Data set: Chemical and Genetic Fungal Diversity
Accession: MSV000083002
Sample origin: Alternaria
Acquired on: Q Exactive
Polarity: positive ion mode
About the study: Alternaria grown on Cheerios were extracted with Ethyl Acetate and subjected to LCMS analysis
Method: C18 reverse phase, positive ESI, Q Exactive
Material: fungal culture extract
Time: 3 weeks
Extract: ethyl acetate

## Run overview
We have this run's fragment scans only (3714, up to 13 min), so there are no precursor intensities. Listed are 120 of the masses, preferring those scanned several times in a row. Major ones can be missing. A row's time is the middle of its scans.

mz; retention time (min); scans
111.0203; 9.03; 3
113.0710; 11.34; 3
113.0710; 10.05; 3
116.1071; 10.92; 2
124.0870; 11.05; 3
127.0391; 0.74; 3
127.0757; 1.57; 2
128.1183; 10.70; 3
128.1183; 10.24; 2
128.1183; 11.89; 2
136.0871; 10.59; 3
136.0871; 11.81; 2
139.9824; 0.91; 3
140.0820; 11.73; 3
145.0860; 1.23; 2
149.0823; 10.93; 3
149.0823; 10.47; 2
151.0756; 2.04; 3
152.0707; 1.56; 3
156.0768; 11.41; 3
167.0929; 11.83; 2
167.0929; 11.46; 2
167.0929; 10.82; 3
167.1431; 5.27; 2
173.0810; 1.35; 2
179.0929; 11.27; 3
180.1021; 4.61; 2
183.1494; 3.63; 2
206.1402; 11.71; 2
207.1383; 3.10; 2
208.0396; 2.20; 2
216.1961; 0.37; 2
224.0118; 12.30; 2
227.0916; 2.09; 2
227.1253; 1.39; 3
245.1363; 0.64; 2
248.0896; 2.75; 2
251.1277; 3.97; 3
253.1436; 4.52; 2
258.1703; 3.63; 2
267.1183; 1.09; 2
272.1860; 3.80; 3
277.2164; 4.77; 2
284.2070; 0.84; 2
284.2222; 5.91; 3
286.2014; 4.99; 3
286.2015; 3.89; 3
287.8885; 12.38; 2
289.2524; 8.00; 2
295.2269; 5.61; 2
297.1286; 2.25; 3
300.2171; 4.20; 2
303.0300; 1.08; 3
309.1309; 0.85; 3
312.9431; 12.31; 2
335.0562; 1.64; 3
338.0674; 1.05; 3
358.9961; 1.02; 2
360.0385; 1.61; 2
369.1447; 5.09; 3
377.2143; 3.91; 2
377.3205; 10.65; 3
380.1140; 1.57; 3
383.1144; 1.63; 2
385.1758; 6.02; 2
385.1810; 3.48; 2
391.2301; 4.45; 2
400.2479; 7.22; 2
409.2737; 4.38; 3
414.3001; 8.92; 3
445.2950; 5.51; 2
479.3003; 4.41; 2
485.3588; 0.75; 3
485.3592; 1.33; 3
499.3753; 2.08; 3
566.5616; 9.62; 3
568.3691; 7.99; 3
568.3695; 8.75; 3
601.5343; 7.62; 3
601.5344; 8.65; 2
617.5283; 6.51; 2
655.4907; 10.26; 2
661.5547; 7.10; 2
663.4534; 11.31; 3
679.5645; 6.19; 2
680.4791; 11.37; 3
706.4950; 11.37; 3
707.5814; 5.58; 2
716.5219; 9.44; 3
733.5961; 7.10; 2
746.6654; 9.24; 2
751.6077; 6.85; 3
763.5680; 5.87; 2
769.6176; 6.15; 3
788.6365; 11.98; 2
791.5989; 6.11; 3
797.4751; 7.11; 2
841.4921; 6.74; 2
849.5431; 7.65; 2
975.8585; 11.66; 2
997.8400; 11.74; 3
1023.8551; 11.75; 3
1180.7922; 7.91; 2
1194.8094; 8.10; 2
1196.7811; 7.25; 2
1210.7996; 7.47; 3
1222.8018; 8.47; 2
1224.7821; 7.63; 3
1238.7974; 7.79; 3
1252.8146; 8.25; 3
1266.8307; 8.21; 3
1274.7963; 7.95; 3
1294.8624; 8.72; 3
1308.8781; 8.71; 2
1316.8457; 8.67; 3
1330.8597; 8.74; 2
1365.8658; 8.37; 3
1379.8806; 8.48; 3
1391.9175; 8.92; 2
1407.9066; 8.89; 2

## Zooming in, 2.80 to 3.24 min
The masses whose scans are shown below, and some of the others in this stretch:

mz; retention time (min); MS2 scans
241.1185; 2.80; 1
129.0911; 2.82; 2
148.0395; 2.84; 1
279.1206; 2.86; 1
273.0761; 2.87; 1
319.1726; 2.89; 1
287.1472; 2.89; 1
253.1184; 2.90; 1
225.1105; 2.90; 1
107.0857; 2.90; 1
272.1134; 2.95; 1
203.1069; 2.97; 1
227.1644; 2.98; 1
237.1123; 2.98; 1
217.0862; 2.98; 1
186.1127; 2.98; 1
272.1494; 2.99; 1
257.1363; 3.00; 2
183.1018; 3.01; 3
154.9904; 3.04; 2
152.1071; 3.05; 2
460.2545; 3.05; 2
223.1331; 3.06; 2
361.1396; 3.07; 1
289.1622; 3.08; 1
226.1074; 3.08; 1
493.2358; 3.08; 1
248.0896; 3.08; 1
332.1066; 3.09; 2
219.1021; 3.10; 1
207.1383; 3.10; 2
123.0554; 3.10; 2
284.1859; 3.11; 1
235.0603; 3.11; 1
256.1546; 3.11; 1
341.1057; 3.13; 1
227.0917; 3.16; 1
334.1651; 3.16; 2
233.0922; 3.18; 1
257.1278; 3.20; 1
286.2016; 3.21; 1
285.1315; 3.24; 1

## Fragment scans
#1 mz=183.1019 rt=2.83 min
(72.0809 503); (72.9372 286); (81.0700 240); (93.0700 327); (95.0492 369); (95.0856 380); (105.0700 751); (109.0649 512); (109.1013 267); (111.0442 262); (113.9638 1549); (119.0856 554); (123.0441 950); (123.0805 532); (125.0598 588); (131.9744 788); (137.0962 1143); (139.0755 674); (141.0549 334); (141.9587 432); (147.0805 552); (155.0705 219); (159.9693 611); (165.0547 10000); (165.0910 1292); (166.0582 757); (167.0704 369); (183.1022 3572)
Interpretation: Composition C10H15O3+; not identified further. May be an in-source fragment. Much of the strong signal is not assigned to this ion.

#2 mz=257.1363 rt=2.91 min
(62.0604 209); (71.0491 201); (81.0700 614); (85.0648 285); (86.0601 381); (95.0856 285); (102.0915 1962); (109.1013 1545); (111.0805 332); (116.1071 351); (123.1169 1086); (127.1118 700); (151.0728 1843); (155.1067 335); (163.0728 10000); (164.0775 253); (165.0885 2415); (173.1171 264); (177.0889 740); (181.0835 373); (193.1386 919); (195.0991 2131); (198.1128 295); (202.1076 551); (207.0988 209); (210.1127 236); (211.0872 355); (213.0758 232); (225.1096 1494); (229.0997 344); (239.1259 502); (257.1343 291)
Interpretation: Losses from the precursor: CH4O to 225.1096. Low-mass fragments fit 127.1118 C8H15O+, 102.0915 C5H12NO+, 81.0700 C6H9+. No confident formula. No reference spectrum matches.

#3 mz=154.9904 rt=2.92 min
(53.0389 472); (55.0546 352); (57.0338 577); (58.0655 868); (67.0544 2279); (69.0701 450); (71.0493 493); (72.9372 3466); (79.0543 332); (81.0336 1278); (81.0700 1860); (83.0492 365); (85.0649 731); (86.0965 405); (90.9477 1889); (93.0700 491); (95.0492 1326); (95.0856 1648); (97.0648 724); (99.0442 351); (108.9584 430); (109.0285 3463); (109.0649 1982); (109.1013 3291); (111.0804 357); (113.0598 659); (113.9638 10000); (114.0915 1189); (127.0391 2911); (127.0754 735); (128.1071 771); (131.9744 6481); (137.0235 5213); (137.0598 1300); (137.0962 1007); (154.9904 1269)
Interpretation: Probably not a sample metabolite as such: iron adduct ion, FeC4H7N2O+. (p = 0.93)

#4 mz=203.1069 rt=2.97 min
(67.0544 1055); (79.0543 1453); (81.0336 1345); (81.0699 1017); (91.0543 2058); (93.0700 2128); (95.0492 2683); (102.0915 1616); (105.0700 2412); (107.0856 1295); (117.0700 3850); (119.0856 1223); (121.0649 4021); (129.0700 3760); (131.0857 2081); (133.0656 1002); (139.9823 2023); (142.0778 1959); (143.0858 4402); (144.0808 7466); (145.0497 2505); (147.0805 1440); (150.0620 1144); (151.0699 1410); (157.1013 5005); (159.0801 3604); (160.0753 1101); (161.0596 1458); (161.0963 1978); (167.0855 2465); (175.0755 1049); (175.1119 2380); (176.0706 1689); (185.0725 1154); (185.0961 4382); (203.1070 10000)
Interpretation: Losses from the precursor: H2O to 185.0961, 2 H2O to 167.0855, CH2O2 to 157.1013, C2H4O2 to 143.0858. Low-mass fragments fit 157.1013 C12H13+, 144.0808 C10H10N+, 143.0858 C11H11+, 131.0857 C10H11+, 129.0700 C10H9+, 121.0649 C8H9O+, 119.0856 C9H11+, 117.0700 C9H9+, 107.0856 C8H11+, 105.0700 C8H9+, 95.0492 C6H7O+, 93.0700 C7H9+, 91.0543 C7H7+, 81.0699 C6H9+, 81.0336 C5H5O+, 79.0543 C6H7+, 67.0544 C5H7+. Possible markers: 91.0543 (benzyl or tropylium). No confident formula. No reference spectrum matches.

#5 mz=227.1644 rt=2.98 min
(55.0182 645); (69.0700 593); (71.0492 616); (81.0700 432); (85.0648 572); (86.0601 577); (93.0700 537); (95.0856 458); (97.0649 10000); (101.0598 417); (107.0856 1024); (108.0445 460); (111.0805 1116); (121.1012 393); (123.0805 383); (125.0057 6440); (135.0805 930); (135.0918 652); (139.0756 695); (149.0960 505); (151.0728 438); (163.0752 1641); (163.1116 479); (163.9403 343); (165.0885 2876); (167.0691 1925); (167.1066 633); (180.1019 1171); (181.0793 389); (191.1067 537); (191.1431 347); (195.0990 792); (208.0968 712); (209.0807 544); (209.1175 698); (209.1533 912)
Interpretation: Likely formula C13H22O3 ([M+H]+, ion C13H23O3+).

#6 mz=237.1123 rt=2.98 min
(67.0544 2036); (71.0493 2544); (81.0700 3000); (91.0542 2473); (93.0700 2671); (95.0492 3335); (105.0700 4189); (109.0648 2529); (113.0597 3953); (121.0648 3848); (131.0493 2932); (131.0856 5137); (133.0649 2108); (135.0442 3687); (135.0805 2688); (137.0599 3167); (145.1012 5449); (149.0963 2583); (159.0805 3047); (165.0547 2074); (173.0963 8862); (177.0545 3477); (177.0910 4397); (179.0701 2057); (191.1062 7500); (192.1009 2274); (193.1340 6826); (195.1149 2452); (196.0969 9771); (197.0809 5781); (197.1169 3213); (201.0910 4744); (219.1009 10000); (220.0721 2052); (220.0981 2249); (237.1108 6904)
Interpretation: Losses from the precursor: H2O to 219.1009, 2 H2O to 201.0910, CH2O2 to 191.1062, CH2O2 + H2O to 173.0963. Low-mass fragments fit 149.0963 C10H13O+, 145.1012 C11H13+, 137.0599 C8H9O2+, 135.0805 C9H11O+, 131.0856 C10H11+, 121.0648 C8H9O+, 113.0597 C6H9O2+, 109.0648 C7H9O+, 105.0700 C8H9+, 95.0492 C6H7O+, 93.0700 C7H9+, 91.0542 C7H7+, 81.0700 C6H9+, 71.0493 C4H7O+, 67.0544 C5H7+. Possible markers: 91.0542 (benzyl or tropylium). No confident formula. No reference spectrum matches.

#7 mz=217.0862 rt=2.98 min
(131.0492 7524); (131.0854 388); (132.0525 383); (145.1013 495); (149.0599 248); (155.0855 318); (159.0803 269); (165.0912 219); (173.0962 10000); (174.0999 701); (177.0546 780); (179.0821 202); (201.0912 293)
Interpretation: Composition C13H13O3+; not identified further. (p = 1.00).
Assigned peaks: 131.0492 C9H7O+ (loss of C4H6O2); 145.1013 C11H13+ (loss of C2O3); 173.0962 C12H13O+ (loss of CO2); 177.0546 C10H9O3+ (loss of C3H4)

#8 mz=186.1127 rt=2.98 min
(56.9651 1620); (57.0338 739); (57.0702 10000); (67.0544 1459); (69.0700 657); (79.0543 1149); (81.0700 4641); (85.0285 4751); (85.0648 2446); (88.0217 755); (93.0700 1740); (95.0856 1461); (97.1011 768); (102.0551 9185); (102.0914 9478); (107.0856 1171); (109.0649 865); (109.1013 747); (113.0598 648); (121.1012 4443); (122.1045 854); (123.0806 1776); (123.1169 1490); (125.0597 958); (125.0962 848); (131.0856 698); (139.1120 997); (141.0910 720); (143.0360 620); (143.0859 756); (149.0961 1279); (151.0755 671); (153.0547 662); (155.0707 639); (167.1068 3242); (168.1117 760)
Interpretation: Likely formula C9H15NO3 ([M+H]+, ion C9H16NO3+). (p = 0.81).
Chance of each structure for C9H15NO3 [M+H]+: CC(=O)CC(=O)NC(=O)CC(C)C (in silico), p=0.07; 2-methyl-N-(3-oxobutanoyl)butanamide, CCC(C)C(=O)NC(=O)CC(C)=O, p=0.06; N-(3-oxobutanoyl)pentanamide, CCCCC(=O)NC(=O)CC(C)=O, p=0.04; not listed, p=0.83
Assigned peaks: 57.0338 C3H5O+ (loss of C6H11NO2); 57.0702 C4H9+ (loss of C5H7NO3); 67.0544 C5H7+ (loss of C4H9NO3); 69.0700 C5H9+ (loss of C4H7NO3); 79.0543 C6H7+ (loss of C3H9NO3); 81.0700 C6H9+ (loss of C3H7NO3); 85.0285 C4H5O2+ (loss of C5H11NO); 85.0648 C5H9O+ (loss of C4H7NO2); 93.0700 C7H9+ (loss of C2H7NO3); 95.0856 C7H11+ (loss of C2H5NO3); 97.1011 C7H13+ (loss of C2H3NO3); 102.0551 C4H8NO2+ (loss of C5H8O); 102.0914 C5H12NO+ (loss of C4H4O2); 107.0856 C8H11+ (loss of CH5NO3); 109.0649 C7H9O+ (loss of C2H7NO2); 109.1013 C8H13+ (loss of CH3NO3); 113.0598 C6H9O2+ (loss of C3H7NO); 123.0806 C8H11O+ (loss of CH5NO2); 125.0597 C7H9O2+ (loss of C2H7NO); 125.0962 C8H13O+ (loss of CH3NO2); 141.0910 C8H13O2+ (loss of CH3NO); 151.0755 C9H11O2+ (loss of H2O + NH3); 155.0707 C8H11O3+ (loss of CH5N)

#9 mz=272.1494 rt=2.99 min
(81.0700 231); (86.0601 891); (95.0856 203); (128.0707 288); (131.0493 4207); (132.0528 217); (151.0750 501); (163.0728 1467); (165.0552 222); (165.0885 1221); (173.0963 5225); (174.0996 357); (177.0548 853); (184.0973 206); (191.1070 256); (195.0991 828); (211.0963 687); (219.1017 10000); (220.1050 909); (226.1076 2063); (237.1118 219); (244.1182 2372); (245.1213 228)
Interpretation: Composition C13H22NO5+; not identified further. (p = 0.93).
Assigned peaks: 131.0493 C9H7O+; 151.0750 C9H11O2+ (loss of C4H11NO3); 173.0963 C12H13O+; 177.0548 C10H9O3+; 211.0963 C11H15O4+ (loss of C2H7NO); 219.1017 C13H15O3+ (loss of 2 H2O + NH3); 226.1076 C11H16NO4+ (loss of C2H6O); 244.1182 C11H18NO5+ (loss of C2H4)

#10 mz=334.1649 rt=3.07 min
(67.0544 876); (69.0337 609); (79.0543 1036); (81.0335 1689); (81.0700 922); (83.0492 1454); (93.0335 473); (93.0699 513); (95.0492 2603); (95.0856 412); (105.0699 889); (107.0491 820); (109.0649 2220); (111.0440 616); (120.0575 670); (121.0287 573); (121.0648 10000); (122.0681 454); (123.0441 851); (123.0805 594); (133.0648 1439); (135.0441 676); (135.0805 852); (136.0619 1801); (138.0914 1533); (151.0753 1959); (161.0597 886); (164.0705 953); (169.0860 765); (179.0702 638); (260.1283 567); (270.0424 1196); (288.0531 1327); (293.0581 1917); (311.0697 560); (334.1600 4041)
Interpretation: Likely formula C18H23NO5 ([M+H]+, ion C18H24NO5+). (p = 0.96).
Assigned peaks: 67.0544 C5H7+; 69.0337 C4H5O+; 79.0543 C6H7+; 81.0335 C5H5O+; 81.0700 C6H9+; 83.0492 C5H7O+; 93.0335 C6H5O+; 93.0699 C7H9+; 95.0492 C6H7O+; 95.0856 C7H11+; 105.0699 C8H9+; 107.0491 C7H7O+; 109.0649 C7H9O+; 111.0440 C6H7O2+; 121.0287 C7H5O2+; 121.0648 C8H9O+; 123.0441 C7H7O2+; 123.0805 C8H11O+; 133.0648 C9H9O+; 135.0441 C8H7O2+ (loss of C10H17NO3); 135.0805 C9H11O+ (loss of C9H13NO4); 138.0914 C8H12NO+ (loss of C10H12O4); 151.0753 C9H11O2+ (loss of C9H13NO3); 161.0597 C10H9O2+ (loss of C8H15NO3); 164.0705 C9H10NO2+ (loss of C9H14O3); 169.0860 C9H13O3+ (loss of C9H11NO2); 179.0702 C10H11O3+ (loss of C8H13NO2); 260.1283 C15H18NO3+ (loss of C3H6O2)

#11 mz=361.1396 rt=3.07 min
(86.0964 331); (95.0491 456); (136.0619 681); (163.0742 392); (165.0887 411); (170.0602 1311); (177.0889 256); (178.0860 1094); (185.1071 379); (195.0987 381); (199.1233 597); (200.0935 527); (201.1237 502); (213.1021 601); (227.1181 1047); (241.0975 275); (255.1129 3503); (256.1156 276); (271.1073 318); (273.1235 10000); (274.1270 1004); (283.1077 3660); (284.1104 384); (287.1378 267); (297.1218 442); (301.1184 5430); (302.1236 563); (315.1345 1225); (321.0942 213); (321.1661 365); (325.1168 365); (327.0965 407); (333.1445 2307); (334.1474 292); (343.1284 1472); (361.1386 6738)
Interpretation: Likely formula C18H20N2O6 ([M+H]+, ion C18H21N2O6+). (p = 0.96).
Chance of each structure for C18H20N2O6 [M+H]+: CC1=C(CCC(=O)O)C(=Cc2[nH]c(C=O)c(C)c2CCC(=O)O)NC1=O (in silico), p=0.09; Cc1c(-c2[nH]c(C=O)c(CCC(=O)O)c2C)[nH]c(C=O)c1CCC(=O)O (in silico), p=0.03; Cc1c(C=O)[nH]c(-c2[nH]c(C=O)c(C)c2CCC(=O)O)c1CCC(=O)O (in silico), p=0.03; not listed, p=0.85
Assigned peaks: 95.0491 C6H7O+; 170.0602 C11H8NO+ (loss of C7H13NO5); 178.0860 C10H12NO2+ (loss of C8H9NO4); 199.1233 C13H15N2+ (loss of C5H6O6); 213.1021 C13H13N2O+ (loss of C5H8O5); 227.1181 C14H15N2O+ (loss of C4H6O5); 255.1129 C15H15N2O2+ (loss of C3H6O4); 273.1235 C15H17N2O3+ (loss of C3H4O3); 283.1077 C16H15N2O3+ (loss of C2H6O3); 301.1184 C16H17N2O4+ (loss of C2H4O2); 315.1345 C17H19N2O4+ (loss of CH2O2); 327.0965 C17H15N2O5+; 333.1445 C17H21N2O5+ (loss of CO); 343.1284 C18H19N2O5+ (loss of H2O); 361.1386 C18H21N2O6+ (precursor)

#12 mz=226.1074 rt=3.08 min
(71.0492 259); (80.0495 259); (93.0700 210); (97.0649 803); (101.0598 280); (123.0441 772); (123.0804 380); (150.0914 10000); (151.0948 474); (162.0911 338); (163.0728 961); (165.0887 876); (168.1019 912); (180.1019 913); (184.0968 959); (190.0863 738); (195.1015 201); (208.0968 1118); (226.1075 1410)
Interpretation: Likely formula C11H15NO4 ([M+H]+, ion C11H16NO4+). (p = 0.97).
Assigned peaks: 97.0649 C6H9O+ (loss of C5H7NO3); 123.0441 C7H7O2+ (loss of C4H9NO2); 150.0914 C9H12NO+ (loss of C2H4O3); 168.1019 C9H14NO2+ (loss of C2H2O2); 180.1019 C10H14NO2+ (loss of CH2O2); 184.0968 C9H14NO3+ (loss of C2H2O); 190.0863 C11H12NO2+ (loss of 2 H2O); 208.0968 C11H14NO3+ (loss of H2O); 226.1075 C11H16NO4+ (precursor)

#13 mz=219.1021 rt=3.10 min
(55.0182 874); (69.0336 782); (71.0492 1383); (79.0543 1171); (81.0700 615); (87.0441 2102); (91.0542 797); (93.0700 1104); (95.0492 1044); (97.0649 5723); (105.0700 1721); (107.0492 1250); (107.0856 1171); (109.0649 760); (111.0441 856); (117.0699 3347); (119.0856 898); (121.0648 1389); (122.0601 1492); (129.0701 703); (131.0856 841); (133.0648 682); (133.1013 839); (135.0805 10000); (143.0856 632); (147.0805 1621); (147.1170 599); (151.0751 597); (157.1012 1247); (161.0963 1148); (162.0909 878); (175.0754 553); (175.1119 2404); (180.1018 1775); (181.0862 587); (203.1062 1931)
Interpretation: Likely formula C13H14O3 ([M+H]+, ion C13H15O3+). (p = 0.75).
Chance of each structure for C13H14O3 [M+H]+: 5-(4-methoxyphenyl)cyclohexane-1,3-dione, COc1ccc(C2CC(=O)CC(=O)C2)cc1, p=0.07; 7-ethoxy-4,8-dimethylchromen-2-one, CCOc1ccc2c(C)cc(=O)oc2c1C, p=0.05; not listed, p=0.88
Assigned peaks: 55.0182 C3H3O+ (loss of C10H12O2); 69.0336 C4H5O+ (loss of C9H10O2); 71.0492 C4H7O+ (loss of C9H8O2); 79.0543 C6H7+ (loss of C7H8O3); 81.0700 C6H9+ (loss of C7H6O3); 87.0441 C4H7O2+ (loss of C9H8O); 91.0542 C7H7+ (loss of C6H8O3); 93.0700 C7H9+ (loss of C6H6O3); 95.0492 C6H7O+ (loss of C7H8O2); 97.0649 C6H9O+ (loss of C7H6O2); 105.0700 C8H9+ (loss of C5H6O3); 107.0492 C7H7O+ (loss of C6H8O2); 107.0856 C8H11+ (loss of C5H4O3); 109.0649 C7H9O+ (loss of C6H6O2); 111.0441 C6H7O2+ (loss of C7H8O); 117.0699 C9H9+ (loss of C4H6O3); 119.0856 C9H11+ (loss of C4H4O3); 121.0648 C8H9O+ (loss of C5H6O2); 129.0701 C10H9+ (loss of C3H6O3); 131.0856 C10H11+ (loss of C3H4O3); 133.0648 C9H9O+ (loss of C4H6O2); 135.0805 C9H11O+ (loss of C4H4O2); 143.0856 C11H11+ (loss of C2H4O3); 147.0805 C10H11O+ (loss of C3H4O2); 151.0751 C9H11O2+ (loss of C4H4O); 157.1012 C12H13+ (loss of CH2O3); 161.0963 C11H13O+ (loss of C2H2O2); 175.0754 C11H11O2+ (loss of C2H4O); 175.1119 C12H15O+ (loss of CO2); 181.0862 C10H13O3+ (loss of C3H2)

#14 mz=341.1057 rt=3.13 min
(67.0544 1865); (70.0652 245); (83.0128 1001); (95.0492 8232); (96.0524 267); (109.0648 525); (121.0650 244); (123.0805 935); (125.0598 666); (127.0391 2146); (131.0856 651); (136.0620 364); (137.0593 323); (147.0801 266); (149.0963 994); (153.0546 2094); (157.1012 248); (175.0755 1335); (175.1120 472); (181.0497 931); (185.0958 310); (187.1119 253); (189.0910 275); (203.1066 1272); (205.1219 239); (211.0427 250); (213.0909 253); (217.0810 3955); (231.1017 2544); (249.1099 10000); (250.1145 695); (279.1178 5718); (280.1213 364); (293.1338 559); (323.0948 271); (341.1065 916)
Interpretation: Low-mass fragments fit 153.0546 C8H9O3+, 149.0963 C10H13O+, 131.0856 C10H11+, 127.0391 C6H7O3+, 125.0598 C7H9O2+, 123.0805 C8H11O+, 109.0648 C7H9O+, 95.0492 C6H7O+, 83.0128 C4H3O2+, 67.0544 C5H7+. No confident formula. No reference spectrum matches.

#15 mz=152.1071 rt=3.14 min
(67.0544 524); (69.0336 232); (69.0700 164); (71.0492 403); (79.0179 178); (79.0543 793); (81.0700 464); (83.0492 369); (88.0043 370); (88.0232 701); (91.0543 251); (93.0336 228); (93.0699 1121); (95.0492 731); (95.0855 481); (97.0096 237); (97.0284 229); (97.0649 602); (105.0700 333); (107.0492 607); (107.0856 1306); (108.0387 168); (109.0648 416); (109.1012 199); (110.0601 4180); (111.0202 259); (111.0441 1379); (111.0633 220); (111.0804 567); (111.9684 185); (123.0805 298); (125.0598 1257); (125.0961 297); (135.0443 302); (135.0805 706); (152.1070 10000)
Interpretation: Likely formula C9H13NO ([M+H]+, ion C9H14NO+). (p = 0.87).
Assigned peaks: 67.0544 C5H7+ (loss of C4H7NO); 69.0336 C4H5O+ (loss of C5H9N); 71.0492 C4H7O+ (loss of C5H7N); 79.0179 C5H3O+ (loss of C4H11N); 79.0543 C6H7+ (loss of C3H7NO); 81.0700 C6H9+ (loss of C3H5NO); 83.0492 C5H7O+ (loss of C4H7N); 91.0543 C7H7+ (loss of C2H7NO); 93.0336 C6H5O+ (loss of C3H9N); 93.0699 C7H9+ (loss of C2H5NO); 95.0492 C6H7O+ (loss of C3H7N); 95.0855 C7H11+ (loss of C2H3NO); 97.0649 C6H9O+ (loss of C3H5N); 105.0700 C8H9+ (loss of CH5NO); 107.0492 C7H7O+ (loss of C2H7N); 107.0856 C8H11+ (loss of CH3NO); 109.0648 C7H9O+ (loss of C2H5N); 109.1012 C8H13+ (loss of HNCO); 110.0601 C6H8NO+ (loss of C3H6); 111.0804 C7H11O+ (loss of C2H3N); 123.0805 C8H11O+ (loss of CH3N); 125.0961 C8H13O+ (loss of HCN); 135.0805 C9H11O+ (loss of NH3); 152.1070 C9H14NO+ (precursor)

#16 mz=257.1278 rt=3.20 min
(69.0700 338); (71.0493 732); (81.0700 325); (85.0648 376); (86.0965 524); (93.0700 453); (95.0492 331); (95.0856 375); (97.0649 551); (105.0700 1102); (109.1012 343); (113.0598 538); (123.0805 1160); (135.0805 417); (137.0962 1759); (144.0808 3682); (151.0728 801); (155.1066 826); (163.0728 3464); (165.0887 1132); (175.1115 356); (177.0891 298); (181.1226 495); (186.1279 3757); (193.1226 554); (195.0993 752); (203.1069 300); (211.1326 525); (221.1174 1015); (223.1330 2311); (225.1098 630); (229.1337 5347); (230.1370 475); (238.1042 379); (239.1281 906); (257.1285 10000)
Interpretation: Tentative composition C15H17N2O2+. This scan alone may not settle the call. (p = 0.69).
Assigned peaks: 69.0700 C5H9+ (loss of C10H8N2O2); 71.0493 C4H7O+ (loss of C11H10N2O); 81.0700 C6H9+ (loss of C9H8N2O2); 85.0648 C5H9O+ (loss of C10H8N2O); 86.0965 C5H12N+ (loss of C10H5NO2); 93.0700 C7H9+ (loss of C8H8N2O2); 95.0492 C6H7O+ (loss of C9H10N2O); 95.0856 C7H11+ (loss of C8H6N2O2); 97.0649 C6H9O+ (loss of C9H8N2O); 105.0700 C8H9+ (loss of C7H8N2O2); 109.1012 C8H13+ (loss of C7H4N2O2); 113.0598 C6H9O2+ (loss of C9H8N2); 123.0805 C8H11O+ (loss of C7H6N2O); 135.0805 C9H11O+ (loss of C6H6N2O); 137.0962 C9H13O+ (loss of C6H4N2O); 144.0808 C10H10N+ (loss of C5H7NO2); 175.1115 C12H15O+ (loss of C3H2N2O); 186.1279 C13H16N+ (loss of C2HNO2); 203.1069 C13H15O2+ (loss of C2H2N2); 229.1337 C14H17N2O+ (loss of CO); 257.1285 C15H17N2O2+ (precursor)

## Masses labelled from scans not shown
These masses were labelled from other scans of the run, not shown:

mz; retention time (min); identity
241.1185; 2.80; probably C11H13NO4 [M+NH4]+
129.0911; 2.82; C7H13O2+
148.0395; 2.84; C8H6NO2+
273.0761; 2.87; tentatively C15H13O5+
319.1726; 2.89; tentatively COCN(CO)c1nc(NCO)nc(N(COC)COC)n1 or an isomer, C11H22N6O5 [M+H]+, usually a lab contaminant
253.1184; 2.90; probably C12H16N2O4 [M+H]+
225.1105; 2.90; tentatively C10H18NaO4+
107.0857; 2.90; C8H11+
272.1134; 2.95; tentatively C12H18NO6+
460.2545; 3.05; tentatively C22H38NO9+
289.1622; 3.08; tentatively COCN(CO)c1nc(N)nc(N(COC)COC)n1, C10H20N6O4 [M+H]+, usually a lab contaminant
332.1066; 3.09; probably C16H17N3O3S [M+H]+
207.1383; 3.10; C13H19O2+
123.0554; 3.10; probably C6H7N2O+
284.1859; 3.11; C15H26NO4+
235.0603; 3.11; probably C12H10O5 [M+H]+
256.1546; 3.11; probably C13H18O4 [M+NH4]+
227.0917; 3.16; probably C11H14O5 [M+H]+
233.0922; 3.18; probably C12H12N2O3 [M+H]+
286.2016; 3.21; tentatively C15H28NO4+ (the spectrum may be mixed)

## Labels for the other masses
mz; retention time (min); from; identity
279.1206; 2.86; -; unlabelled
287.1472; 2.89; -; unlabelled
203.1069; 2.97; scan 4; unlabelled
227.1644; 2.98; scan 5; probably C13H22O3 [M+H]+
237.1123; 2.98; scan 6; unlabelled
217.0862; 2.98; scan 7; C13H13O3+
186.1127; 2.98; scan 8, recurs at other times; probably C9H15NO3 [M+H]+ (perhaps background, or a peak's tail)
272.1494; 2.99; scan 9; C13H22NO5+
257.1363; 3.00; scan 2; unlabelled
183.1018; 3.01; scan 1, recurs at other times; probably C10H15O3+ (the spectrum may be mixed) (perhaps background, or a peak's tail)
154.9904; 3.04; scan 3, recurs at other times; probably an iron adduct ion (perhaps background, or a peak's tail)
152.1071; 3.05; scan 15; probably C9H13NO [M+H]+
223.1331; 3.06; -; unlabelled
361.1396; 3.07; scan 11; probably C18H20N2O6 [M+H]+
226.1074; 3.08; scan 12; probably C11H15NO4 [M+H]+
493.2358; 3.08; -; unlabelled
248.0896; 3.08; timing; probably [M+Na]+ of the molecule that gives 226.1074 (C11H15NO4)
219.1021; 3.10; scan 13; probably C13H14O3 [M+H]+
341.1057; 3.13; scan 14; unlabelled
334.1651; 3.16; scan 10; probably C18H23NO5 [M+H]+
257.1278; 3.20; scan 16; tentatively C15H17N2O2+
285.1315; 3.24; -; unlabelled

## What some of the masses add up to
- At 3.08 min, 2 masses probably come from one molecule, C11H15NO4: 226.1074 [M+H]+ and 248.0896 [M+Na]+.